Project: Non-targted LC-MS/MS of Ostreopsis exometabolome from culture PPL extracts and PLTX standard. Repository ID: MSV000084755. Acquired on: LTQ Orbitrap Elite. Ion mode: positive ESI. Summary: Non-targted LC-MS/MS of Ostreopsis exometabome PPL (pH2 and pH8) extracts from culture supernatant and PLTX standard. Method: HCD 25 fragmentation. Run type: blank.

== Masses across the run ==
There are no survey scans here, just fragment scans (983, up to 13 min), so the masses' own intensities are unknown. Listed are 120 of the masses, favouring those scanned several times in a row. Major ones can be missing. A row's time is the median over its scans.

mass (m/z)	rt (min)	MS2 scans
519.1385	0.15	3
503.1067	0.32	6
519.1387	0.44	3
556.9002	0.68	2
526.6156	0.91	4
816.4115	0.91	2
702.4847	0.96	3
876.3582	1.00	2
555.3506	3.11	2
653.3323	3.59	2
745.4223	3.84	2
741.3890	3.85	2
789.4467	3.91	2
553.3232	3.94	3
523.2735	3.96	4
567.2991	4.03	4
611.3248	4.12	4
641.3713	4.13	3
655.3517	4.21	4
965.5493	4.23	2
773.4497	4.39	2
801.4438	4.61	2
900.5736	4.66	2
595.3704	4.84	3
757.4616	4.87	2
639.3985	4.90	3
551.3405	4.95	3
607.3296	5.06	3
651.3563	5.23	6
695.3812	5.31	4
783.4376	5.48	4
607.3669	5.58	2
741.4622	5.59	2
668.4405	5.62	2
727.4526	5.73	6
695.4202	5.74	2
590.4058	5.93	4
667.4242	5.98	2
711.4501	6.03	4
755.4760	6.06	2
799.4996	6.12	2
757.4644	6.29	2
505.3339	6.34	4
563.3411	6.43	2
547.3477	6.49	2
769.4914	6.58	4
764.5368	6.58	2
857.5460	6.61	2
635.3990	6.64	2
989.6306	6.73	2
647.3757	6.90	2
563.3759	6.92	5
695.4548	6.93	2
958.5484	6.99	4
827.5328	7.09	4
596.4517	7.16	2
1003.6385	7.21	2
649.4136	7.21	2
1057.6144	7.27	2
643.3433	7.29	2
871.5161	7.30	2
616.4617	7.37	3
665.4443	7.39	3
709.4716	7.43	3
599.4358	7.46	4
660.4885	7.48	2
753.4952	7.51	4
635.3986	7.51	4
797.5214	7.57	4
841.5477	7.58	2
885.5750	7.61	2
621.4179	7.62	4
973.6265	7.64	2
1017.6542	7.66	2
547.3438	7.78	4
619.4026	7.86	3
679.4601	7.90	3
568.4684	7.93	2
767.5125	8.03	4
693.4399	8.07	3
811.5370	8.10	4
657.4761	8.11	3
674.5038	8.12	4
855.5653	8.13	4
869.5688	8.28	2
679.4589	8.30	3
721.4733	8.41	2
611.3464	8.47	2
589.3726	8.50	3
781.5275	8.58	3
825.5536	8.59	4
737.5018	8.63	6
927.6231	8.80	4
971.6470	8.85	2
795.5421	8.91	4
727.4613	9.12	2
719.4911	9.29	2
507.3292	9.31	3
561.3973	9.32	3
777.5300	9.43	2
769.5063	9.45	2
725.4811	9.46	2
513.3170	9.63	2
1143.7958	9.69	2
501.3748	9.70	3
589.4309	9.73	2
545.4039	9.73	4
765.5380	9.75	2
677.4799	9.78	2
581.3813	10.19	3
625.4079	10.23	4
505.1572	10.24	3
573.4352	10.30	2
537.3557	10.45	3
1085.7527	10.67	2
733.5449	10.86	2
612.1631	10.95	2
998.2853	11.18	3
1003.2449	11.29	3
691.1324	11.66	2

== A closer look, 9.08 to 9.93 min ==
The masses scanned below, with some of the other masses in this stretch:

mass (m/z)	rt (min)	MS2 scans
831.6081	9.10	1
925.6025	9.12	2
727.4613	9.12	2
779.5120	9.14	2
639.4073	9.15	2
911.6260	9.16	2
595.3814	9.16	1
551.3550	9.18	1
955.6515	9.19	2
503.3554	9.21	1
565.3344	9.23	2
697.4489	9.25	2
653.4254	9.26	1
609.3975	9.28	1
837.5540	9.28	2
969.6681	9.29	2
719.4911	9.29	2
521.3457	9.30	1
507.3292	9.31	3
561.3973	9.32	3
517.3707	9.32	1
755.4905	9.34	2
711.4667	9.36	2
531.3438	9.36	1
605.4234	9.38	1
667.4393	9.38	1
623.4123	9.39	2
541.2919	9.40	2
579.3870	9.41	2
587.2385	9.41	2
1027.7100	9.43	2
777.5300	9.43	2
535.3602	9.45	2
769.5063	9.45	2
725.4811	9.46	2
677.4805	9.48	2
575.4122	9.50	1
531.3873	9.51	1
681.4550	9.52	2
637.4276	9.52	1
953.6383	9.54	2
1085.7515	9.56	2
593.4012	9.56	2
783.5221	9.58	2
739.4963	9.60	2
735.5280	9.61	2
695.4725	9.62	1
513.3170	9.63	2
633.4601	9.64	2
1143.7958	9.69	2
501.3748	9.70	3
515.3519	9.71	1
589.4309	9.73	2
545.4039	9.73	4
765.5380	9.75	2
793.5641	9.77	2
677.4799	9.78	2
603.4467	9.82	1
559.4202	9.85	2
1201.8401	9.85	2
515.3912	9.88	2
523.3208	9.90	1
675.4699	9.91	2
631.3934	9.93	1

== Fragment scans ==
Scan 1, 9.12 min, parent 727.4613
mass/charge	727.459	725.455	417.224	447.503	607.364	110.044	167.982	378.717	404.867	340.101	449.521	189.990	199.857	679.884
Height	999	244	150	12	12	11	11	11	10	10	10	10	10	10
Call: Ion formula probably C37H68NaO12+. This ion alone may not settle the call.

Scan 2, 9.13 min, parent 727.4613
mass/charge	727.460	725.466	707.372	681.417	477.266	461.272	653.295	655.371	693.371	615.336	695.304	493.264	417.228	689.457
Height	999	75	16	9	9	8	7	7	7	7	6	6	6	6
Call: Ion formula probably C37H68NaO12+. This ion alone may not settle the call.

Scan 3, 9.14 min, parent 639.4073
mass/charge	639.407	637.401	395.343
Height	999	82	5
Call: Composition C33H60NaO10+; not identified further. This scan alone may not settle the call.

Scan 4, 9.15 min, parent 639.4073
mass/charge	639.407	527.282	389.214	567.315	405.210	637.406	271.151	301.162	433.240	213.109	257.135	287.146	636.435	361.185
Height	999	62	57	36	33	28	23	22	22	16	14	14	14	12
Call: Likely formula C33H60O10 ([M+Na]+, ion C33H60NaO10+).
Candidates for C33H60O10 [M+Na]+, with the chance of each: COCCOCCOCCOCCOCCOCCOCCOCCOCCOc1ccc(C(C)(C)CC(C)(C)C)cc1 (in silico), p=0.13; CC(C)(C)CC(C)(C)c1ccc(OCCOCCOCCOCCOCCOCCCOCCOCCOCCO)cc1 (in silico), p=0.05; not listed, p=0.82
Peaks: 213.109: C9H18NaO4+; 257.135: C11H22NaO5+; 271.151: C12H24NaO5+; 287.146: C12H24NaO6+; 301.162: C13H26NaO6+; 361.185: C17H29O8+; 389.214: C17H34NaO8+; 433.240: C19H38NaO9+; 527.282: C25H44NaO10+; 567.315: C28H48NaO10+ (C5H12 lost); 639.407: precursor

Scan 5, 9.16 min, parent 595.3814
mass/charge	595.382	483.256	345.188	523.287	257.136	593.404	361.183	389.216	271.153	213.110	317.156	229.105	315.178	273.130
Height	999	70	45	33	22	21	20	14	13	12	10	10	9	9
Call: Likely formula C31H56O9 ([M+Na]+, ion C31H56NaO9+). This scan alone may not settle the call.
Candidates for C31H56O9 [M+Na]+, with the chance of each: CCCCCCC(C)(C)c1ccc(OCCOCCOCCOCCOCCOCCOCCOCCO)cc1, p=0.21; CCC(C)(C)CC(C)(C)c1ccc(OCCOCCOCCOCCOCCOCCOCCOCCO)cc1 (in silico), p=0.03; CCC(C)CCC(CC)c1ccc(OCCOCCOCCOCCOCCOCCOCCOCCO)cc1, p=0.03; not listed, p=0.73
Peaks: 213.110: C9H18NaO4+; 229.105: C9H18NaO5+; 257.136: C11H22NaO5+; 271.153: C14H23O5+; 273.130: C11H22NaO6+; 315.178: C14H28NaO6+; 317.156: C13H26NaO7+; 345.188: C15H30NaO7+; 483.256: C23H40NaO9+; 523.287: C26H44NaO9+ (C5H12 lost); 595.382: precursor

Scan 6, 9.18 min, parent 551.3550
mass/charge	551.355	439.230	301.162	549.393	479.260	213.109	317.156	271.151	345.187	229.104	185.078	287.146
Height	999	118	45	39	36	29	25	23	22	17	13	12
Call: Ion formula probably C29H52NaO8+. This scan alone may not settle the call.
Candidates for C29H52O8 [M+Na]+, with the chance of each: CCCCCCC(C)(C)c1ccc(OCCOCCOCCOCCOCCOCCOCCO)cc1, p=0.21; CCC(C)(C)CC(C)(C)c1ccc(OCCOCCOCCOCCOCCOCCOCCO)cc1 (in silico), p=0.04; not listed, p=0.75
Peaks: 185.078: C7H14NaO4+; 213.109: C9H18NaO4+; 229.104: C9H18NaO5+; 271.151: C12H24NaO5+; 287.146: C12H24NaO6+; 301.162: C13H26NaO6+; 317.156: C13H26NaO7+; 345.187: C15H30NaO7+; 439.230: C21H36NaO8+; 479.260: C24H40NaO8+ (C5H12 lost); 551.355: precursor

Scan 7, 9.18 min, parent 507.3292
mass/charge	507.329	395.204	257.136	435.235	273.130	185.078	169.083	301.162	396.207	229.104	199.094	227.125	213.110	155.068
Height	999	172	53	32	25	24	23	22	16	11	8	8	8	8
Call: Ion formula probably C27H48NaO7+.
Peaks: 155.068: C6H12NaO3+; 169.083: C7H14NaO3+; 185.078: C7H14NaO4+; 199.094: C8H16NaO4+; 213.110: C9H18NaO4+; 227.125: C10H20NaO4+; 229.104: C9H18NaO5+; 257.136: C11H22NaO5+; 273.130: C11H22NaO6+; 301.162: C13H26NaO6+; 395.204: C19H32NaO7+; 435.235: C22H36NaO7+ (C5H12 lost); 507.329: precursor

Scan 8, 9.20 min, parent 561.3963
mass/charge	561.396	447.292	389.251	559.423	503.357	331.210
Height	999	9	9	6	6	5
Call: Composition C28H58NaO9+; not identified further.
Candidates for C28H58O9 [M+Na]+, with the chance of each: Octaethylene glycol monododecyl ether, CCCCCCCCCCCCOCCOCCOCCOCCOCCOCCOCCOCCO, p=0.15; not listed, p=0.85
Peaks: 389.251: C18H38NaO7+; 447.292: C21H44NaO8+; 561.396: precursor

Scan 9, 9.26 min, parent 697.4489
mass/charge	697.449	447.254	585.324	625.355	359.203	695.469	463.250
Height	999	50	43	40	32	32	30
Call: Likely formula C36H66O11 ([M+Na]+, ion C36H66NaO11+). This ion alone may not settle the call.
Peaks: 359.203: C16H32NaO7+; 447.254: C20H40NaO9+; 463.250: C20H40NaO10+; 585.324: C28H50NaO11+; 625.355: C31H54NaO11+ (C5H12 lost); 697.449: precursor

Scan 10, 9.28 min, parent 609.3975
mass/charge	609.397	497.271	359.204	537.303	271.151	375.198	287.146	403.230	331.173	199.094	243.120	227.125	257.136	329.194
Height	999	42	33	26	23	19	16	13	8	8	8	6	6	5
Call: Likely formula C32H58O9 ([M+Na]+, ion C32H58NaO9+). This ion alone may not settle the call.
Peaks: 199.094: C8H16NaO4+; 227.125: C10H20NaO4+; 243.120: C10H20NaO5+; 257.136: C11H22NaO5+; 271.151: C12H24NaO5+; 287.146: C12H24NaO6+; 359.204: C16H32NaO7+; 375.198: C16H32NaO8+; 497.271: C24H42NaO9+; 537.303: C27H46NaO9+ (C5H12 lost); 609.397: precursor

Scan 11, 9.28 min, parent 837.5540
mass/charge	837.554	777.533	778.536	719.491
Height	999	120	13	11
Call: Ion formula probably C43H81O15+. This ion alone may not settle the call.
Peaks: 719.491: C38H71O12+; 777.533: C41H77O13+ (C2H4O2 lost); 837.554: precursor

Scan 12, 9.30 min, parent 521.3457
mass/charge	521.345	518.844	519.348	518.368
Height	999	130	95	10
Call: Ion formula probably C28H50NaO7+. This ion alone may not settle the call.

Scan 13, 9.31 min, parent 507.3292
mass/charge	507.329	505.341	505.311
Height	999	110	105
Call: Ion formula probably C27H48NaO7+. This scan alone may not settle the call.

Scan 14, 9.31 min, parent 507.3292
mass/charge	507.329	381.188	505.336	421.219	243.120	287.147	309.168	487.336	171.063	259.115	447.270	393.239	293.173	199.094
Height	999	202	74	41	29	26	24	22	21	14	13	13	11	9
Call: Likely formula C27H48O7 ([M+Na]+, ion C27H48NaO7+).
Candidates for C27H48O7 [M+Na]+, with the chance of each: CCCCCCC(C)(C)c1ccc(OCCOCCOCCOCCOCCOCCO)cc1, p=0.19; CCC(C)(CC(C)(C)C)c1ccc(OCCOCCOCCOCCOCCOCCO)cc1 (in silico), p=0.04; CCCCCC(C)(CC)c1ccc(OCCOCCOCCOCCOCCOCCO)cc1, p=0.03; CCC(C)(C)CC(C)(C)c1ccc(OCCOCCOCCOCCOCCOCCO)cc1 (in silico), p=0.03; not listed, p=0.71
Peaks: 171.063: C6H12NaO4+; 199.094: C8H16NaO4+; 243.120: C10H20NaO5+; 259.115: C10H20NaO6+; 287.147: C12H24NaO6+; 293.173: C15H26NaO4+; 381.188: C18H30NaO7+; 421.219: C21H34NaO7+ (C6H14 lost); 447.270: C24H40NaO6+ (C3H8O lost); 507.329: precursor

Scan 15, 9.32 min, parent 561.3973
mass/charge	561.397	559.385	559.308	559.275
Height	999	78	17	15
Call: Composition C28H58NaO9+; not identified further. This scan alone may not settle the call.

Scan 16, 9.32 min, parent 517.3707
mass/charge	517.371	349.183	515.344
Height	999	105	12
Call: Likely formula C26H54O8 ([M+Na]+, ion C26H54NaO8+). This ion alone may not settle the call.
Peaks: 349.183: C14H30NaO8+; 517.371: precursor

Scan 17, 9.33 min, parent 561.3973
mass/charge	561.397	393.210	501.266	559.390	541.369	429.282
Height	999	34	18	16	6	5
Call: [M+Na]+ of C28H58O9; probably Octaethylene glycol monododecyl ether, CCCCCCCCCCCCOCCOCCOCCOCCOCCOCCOCCOCCO or a near isomer.

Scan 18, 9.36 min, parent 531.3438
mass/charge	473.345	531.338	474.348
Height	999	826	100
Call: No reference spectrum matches. Candidate ion formulas, none certain: C28H52O7P+, score 0.23.

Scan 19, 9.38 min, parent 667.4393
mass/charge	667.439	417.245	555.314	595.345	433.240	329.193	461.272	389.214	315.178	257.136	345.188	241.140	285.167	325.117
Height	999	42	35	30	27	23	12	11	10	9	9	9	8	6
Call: Ion formula probably C35H64NaO10+.
Candidates for C35H64O10 [M+Na]+, with the chance of each: CCCCCCCCc1ccc(OCCOCCOCCOCCOCCOCCOCCOCCOCCOC(C)C)cc1, p=0.17; not listed, p=0.83
Peaks: 241.140: C11H22NaO4+; 257.136: C11H22NaO5+; 285.167: C13H26NaO5+; 315.178: C14H28NaO6+; 329.193: C15H30NaO6+; 345.188: C15H30NaO7+; 389.214: C17H34NaO8+; 555.314: C27H48NaO10+; 595.345: C30H52NaO10+ (C5H12 lost); 667.439: precursor

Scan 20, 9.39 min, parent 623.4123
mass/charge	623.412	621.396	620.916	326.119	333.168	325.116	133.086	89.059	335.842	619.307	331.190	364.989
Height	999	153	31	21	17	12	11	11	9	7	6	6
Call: Composition C33H60NaO9+; not identified further. This scan alone may not settle the call.

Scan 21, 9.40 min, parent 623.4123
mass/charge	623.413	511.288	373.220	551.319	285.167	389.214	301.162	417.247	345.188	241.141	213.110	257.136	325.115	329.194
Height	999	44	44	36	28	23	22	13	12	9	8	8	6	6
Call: Likely formula C33H60O9 ([M+Na]+, ion C33H60NaO9+).
Candidates for C33H60O9 [M+Na]+, with the chance of each: CCCOCCOCCOCCOCCOCCOCCOCCOCCOc1ccc(C(C)(C)CC(C)(C)C)cc1 (in silico), p=0.10; CC(C)OCCOCCOCCOCCOCCOCCOCCOCCOc1ccc(C(C)(C)CC(C)(C)C)cc1 (in silico), p=0.05; not listed, p=0.85
Peaks: 213.110: C9H18NaO4+; 241.141: C11H22NaO4+; 257.136: C11H22NaO5+; 285.167: C13H26NaO5+; 301.162: C13H26NaO6+; 389.214: C17H34NaO8+; 511.288: C25H44NaO9+; 551.319: C28H48NaO9+ (C5H12 lost); 623.413: precursor

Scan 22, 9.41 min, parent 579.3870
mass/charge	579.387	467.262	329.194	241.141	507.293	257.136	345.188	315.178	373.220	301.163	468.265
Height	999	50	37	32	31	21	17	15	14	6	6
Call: Ion formula probably C31H56NaO8+.
Candidates for C31H56O8 [M+Na]+, with the chance of each: CCCCCCCCc1ccc(OCCOCCOCCOCCOCCOCCOCCOC(C)C)cc1, p=0.20; not listed, p=0.80
Peaks: 241.141: C11H22NaO4+; 257.136: C11H22NaO5+; 315.178: C14H28NaO6+; 345.188: C15H30NaO7+; 467.262: C23H40NaO8+; 507.293: C26H44NaO8+ (C5H12 lost); 579.387: precursor

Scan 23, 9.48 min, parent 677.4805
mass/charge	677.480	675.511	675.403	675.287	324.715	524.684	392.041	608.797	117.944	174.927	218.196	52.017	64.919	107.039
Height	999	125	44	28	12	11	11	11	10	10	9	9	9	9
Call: Ion formula probably C34H70NaO11+. This ion alone may not settle the call.

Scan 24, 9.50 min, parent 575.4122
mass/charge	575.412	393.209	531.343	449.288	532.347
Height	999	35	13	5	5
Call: Ion formula probably C29H60NaO9+.
Peaks: 393.209: C16H34NaO9+; 575.412: precursor

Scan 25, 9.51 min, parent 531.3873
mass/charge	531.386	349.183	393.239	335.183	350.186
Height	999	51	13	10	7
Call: Ion formula probably C27H56NaO8+.
Candidates for C27H56O8 [M+Na]+, with the chance of each: CCCCCCCCCCCCCOCCOCCOCCOCCOCCOCCOCCO, p=0.15; not listed, p=0.85
Peaks: 349.183: C14H30NaO8+; 531.386: precursor

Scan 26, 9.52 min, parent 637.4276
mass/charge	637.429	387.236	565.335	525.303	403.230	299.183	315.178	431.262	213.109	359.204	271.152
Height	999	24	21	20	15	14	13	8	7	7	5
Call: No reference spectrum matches. Candidate ion formulas, none certain: C34H62NaO9+, score 0.48.

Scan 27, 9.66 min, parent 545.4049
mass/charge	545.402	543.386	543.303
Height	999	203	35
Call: Ion formula probably C30H57O8+. This scan alone may not settle the call.

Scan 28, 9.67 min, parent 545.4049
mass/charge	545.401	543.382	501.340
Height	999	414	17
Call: Ion formula probably C30H57O8+.

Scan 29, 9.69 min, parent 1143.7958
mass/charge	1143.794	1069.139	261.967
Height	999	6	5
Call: Ion formula probably C57H116NaO20+. This ion alone may not settle the call.

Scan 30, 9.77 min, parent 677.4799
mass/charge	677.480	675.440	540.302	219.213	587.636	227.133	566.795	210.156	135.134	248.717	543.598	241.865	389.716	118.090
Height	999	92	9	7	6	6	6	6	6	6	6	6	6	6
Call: Composition C34H70NaO11+; not identified further. This ion alone may not settle the call.

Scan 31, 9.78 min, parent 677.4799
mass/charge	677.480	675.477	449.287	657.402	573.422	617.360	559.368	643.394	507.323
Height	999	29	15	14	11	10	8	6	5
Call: Ion formula probably C34H70NaO11+. This ion alone may not settle the call.

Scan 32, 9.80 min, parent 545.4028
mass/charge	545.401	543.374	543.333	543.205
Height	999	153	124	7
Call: Ion formula probably C30H57O8+. This scan alone may not settle the call.

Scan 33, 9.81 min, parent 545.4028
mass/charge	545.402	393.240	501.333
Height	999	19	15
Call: Ion formula probably C30H57O8+. This scan alone may not settle the call.

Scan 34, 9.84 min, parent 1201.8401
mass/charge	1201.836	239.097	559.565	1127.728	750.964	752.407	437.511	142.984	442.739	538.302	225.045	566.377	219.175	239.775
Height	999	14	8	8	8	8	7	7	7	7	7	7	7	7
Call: Ion formula probably C60H122NaO21+. This ion alone may not settle the call.

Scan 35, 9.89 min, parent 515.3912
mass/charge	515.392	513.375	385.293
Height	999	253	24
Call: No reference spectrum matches. Candidate ion formulas, none certain: C33H55O2S+, score 0.40.

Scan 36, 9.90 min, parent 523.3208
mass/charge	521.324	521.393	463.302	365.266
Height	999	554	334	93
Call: Ion formula probably C27H48NaO8+. This scan alone may not settle the call. Much of the strong signal is not assigned to this ion.

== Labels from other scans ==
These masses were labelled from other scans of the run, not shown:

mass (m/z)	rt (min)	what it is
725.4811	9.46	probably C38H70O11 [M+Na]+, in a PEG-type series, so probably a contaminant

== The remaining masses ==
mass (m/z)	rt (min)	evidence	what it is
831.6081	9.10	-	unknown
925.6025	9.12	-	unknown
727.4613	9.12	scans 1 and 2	tentatively C37H68NaO12+
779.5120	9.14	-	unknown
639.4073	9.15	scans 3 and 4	probably C33H60O10 [M+Na]+
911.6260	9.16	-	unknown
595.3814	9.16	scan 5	probably C31H56O9 [M+Na]+
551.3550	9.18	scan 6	tentatively C29H52NaO8+
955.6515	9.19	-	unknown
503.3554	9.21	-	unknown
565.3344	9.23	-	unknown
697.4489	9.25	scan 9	probably C36H66O11 [M+Na]+
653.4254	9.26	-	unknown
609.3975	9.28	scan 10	probably C32H58O9 [M+Na]+
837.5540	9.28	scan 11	tentatively C43H81O15+
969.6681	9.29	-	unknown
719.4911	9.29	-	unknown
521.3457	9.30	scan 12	tentatively C28H50NaO7+
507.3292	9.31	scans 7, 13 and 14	probably C27H48O7 [M+Na]+
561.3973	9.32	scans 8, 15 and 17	likely Octaethylene glycol monododecyl ether or an isomer, C28H58O9 [M+Na]+, usually a lab contaminant
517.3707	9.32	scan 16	probably C26H54O8 [M+Na]+
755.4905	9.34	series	probably a PEG-type polymer or detergent, one of a series 44.026 Da apart in neutral mass
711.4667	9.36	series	probably a PEG-type polymer or detergent, one of a series 44.026 Da apart in neutral mass
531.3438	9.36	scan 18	unknown
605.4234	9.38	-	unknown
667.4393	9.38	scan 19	tentatively C35H64NaO10+, in a PEG-type series, so probably a contaminant
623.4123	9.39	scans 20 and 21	probably C33H60O9 [M+Na]+, in a PEG-type series, so probably a contaminant
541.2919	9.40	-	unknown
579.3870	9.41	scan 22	tentatively C31H56NaO8+, in a PEG-type series, so probably a contaminant
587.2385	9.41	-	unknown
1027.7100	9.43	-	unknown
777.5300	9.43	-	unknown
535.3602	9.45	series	probably a PEG-type polymer or detergent, one of a series 44.026 Da apart in neutral mass
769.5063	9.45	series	probably a PEG-type polymer or detergent, one of a series 44.026 Da apart in neutral mass
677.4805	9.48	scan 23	tentatively C34H70NaO11+
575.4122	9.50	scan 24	tentatively C29H60NaO9+
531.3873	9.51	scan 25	tentatively C27H56NaO8+
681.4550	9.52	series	probably a PEG-type polymer or detergent, one of a series 44.026 Da apart in neutral mass
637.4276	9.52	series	probably a PEG-type polymer or detergent, one of a series 44.026 Da apart in neutral mass
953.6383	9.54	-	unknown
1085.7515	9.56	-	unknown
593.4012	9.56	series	probably a PEG-type polymer or detergent, one of a series 44.026 Da apart in neutral mass
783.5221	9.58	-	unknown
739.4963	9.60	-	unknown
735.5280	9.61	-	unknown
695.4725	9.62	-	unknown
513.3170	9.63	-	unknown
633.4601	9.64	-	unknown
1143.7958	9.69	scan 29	tentatively C57H116NaO20+
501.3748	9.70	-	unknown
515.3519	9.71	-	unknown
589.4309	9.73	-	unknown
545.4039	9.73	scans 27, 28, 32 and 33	tentatively C30H57O8+
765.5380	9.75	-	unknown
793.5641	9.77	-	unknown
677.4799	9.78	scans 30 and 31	probably C34H70NaO11+
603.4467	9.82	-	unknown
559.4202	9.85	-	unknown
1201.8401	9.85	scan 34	tentatively C60H122NaO21+
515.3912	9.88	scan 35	unknown
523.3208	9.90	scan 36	tentatively C27H48NaO8+ (the spectrum may be mixed)
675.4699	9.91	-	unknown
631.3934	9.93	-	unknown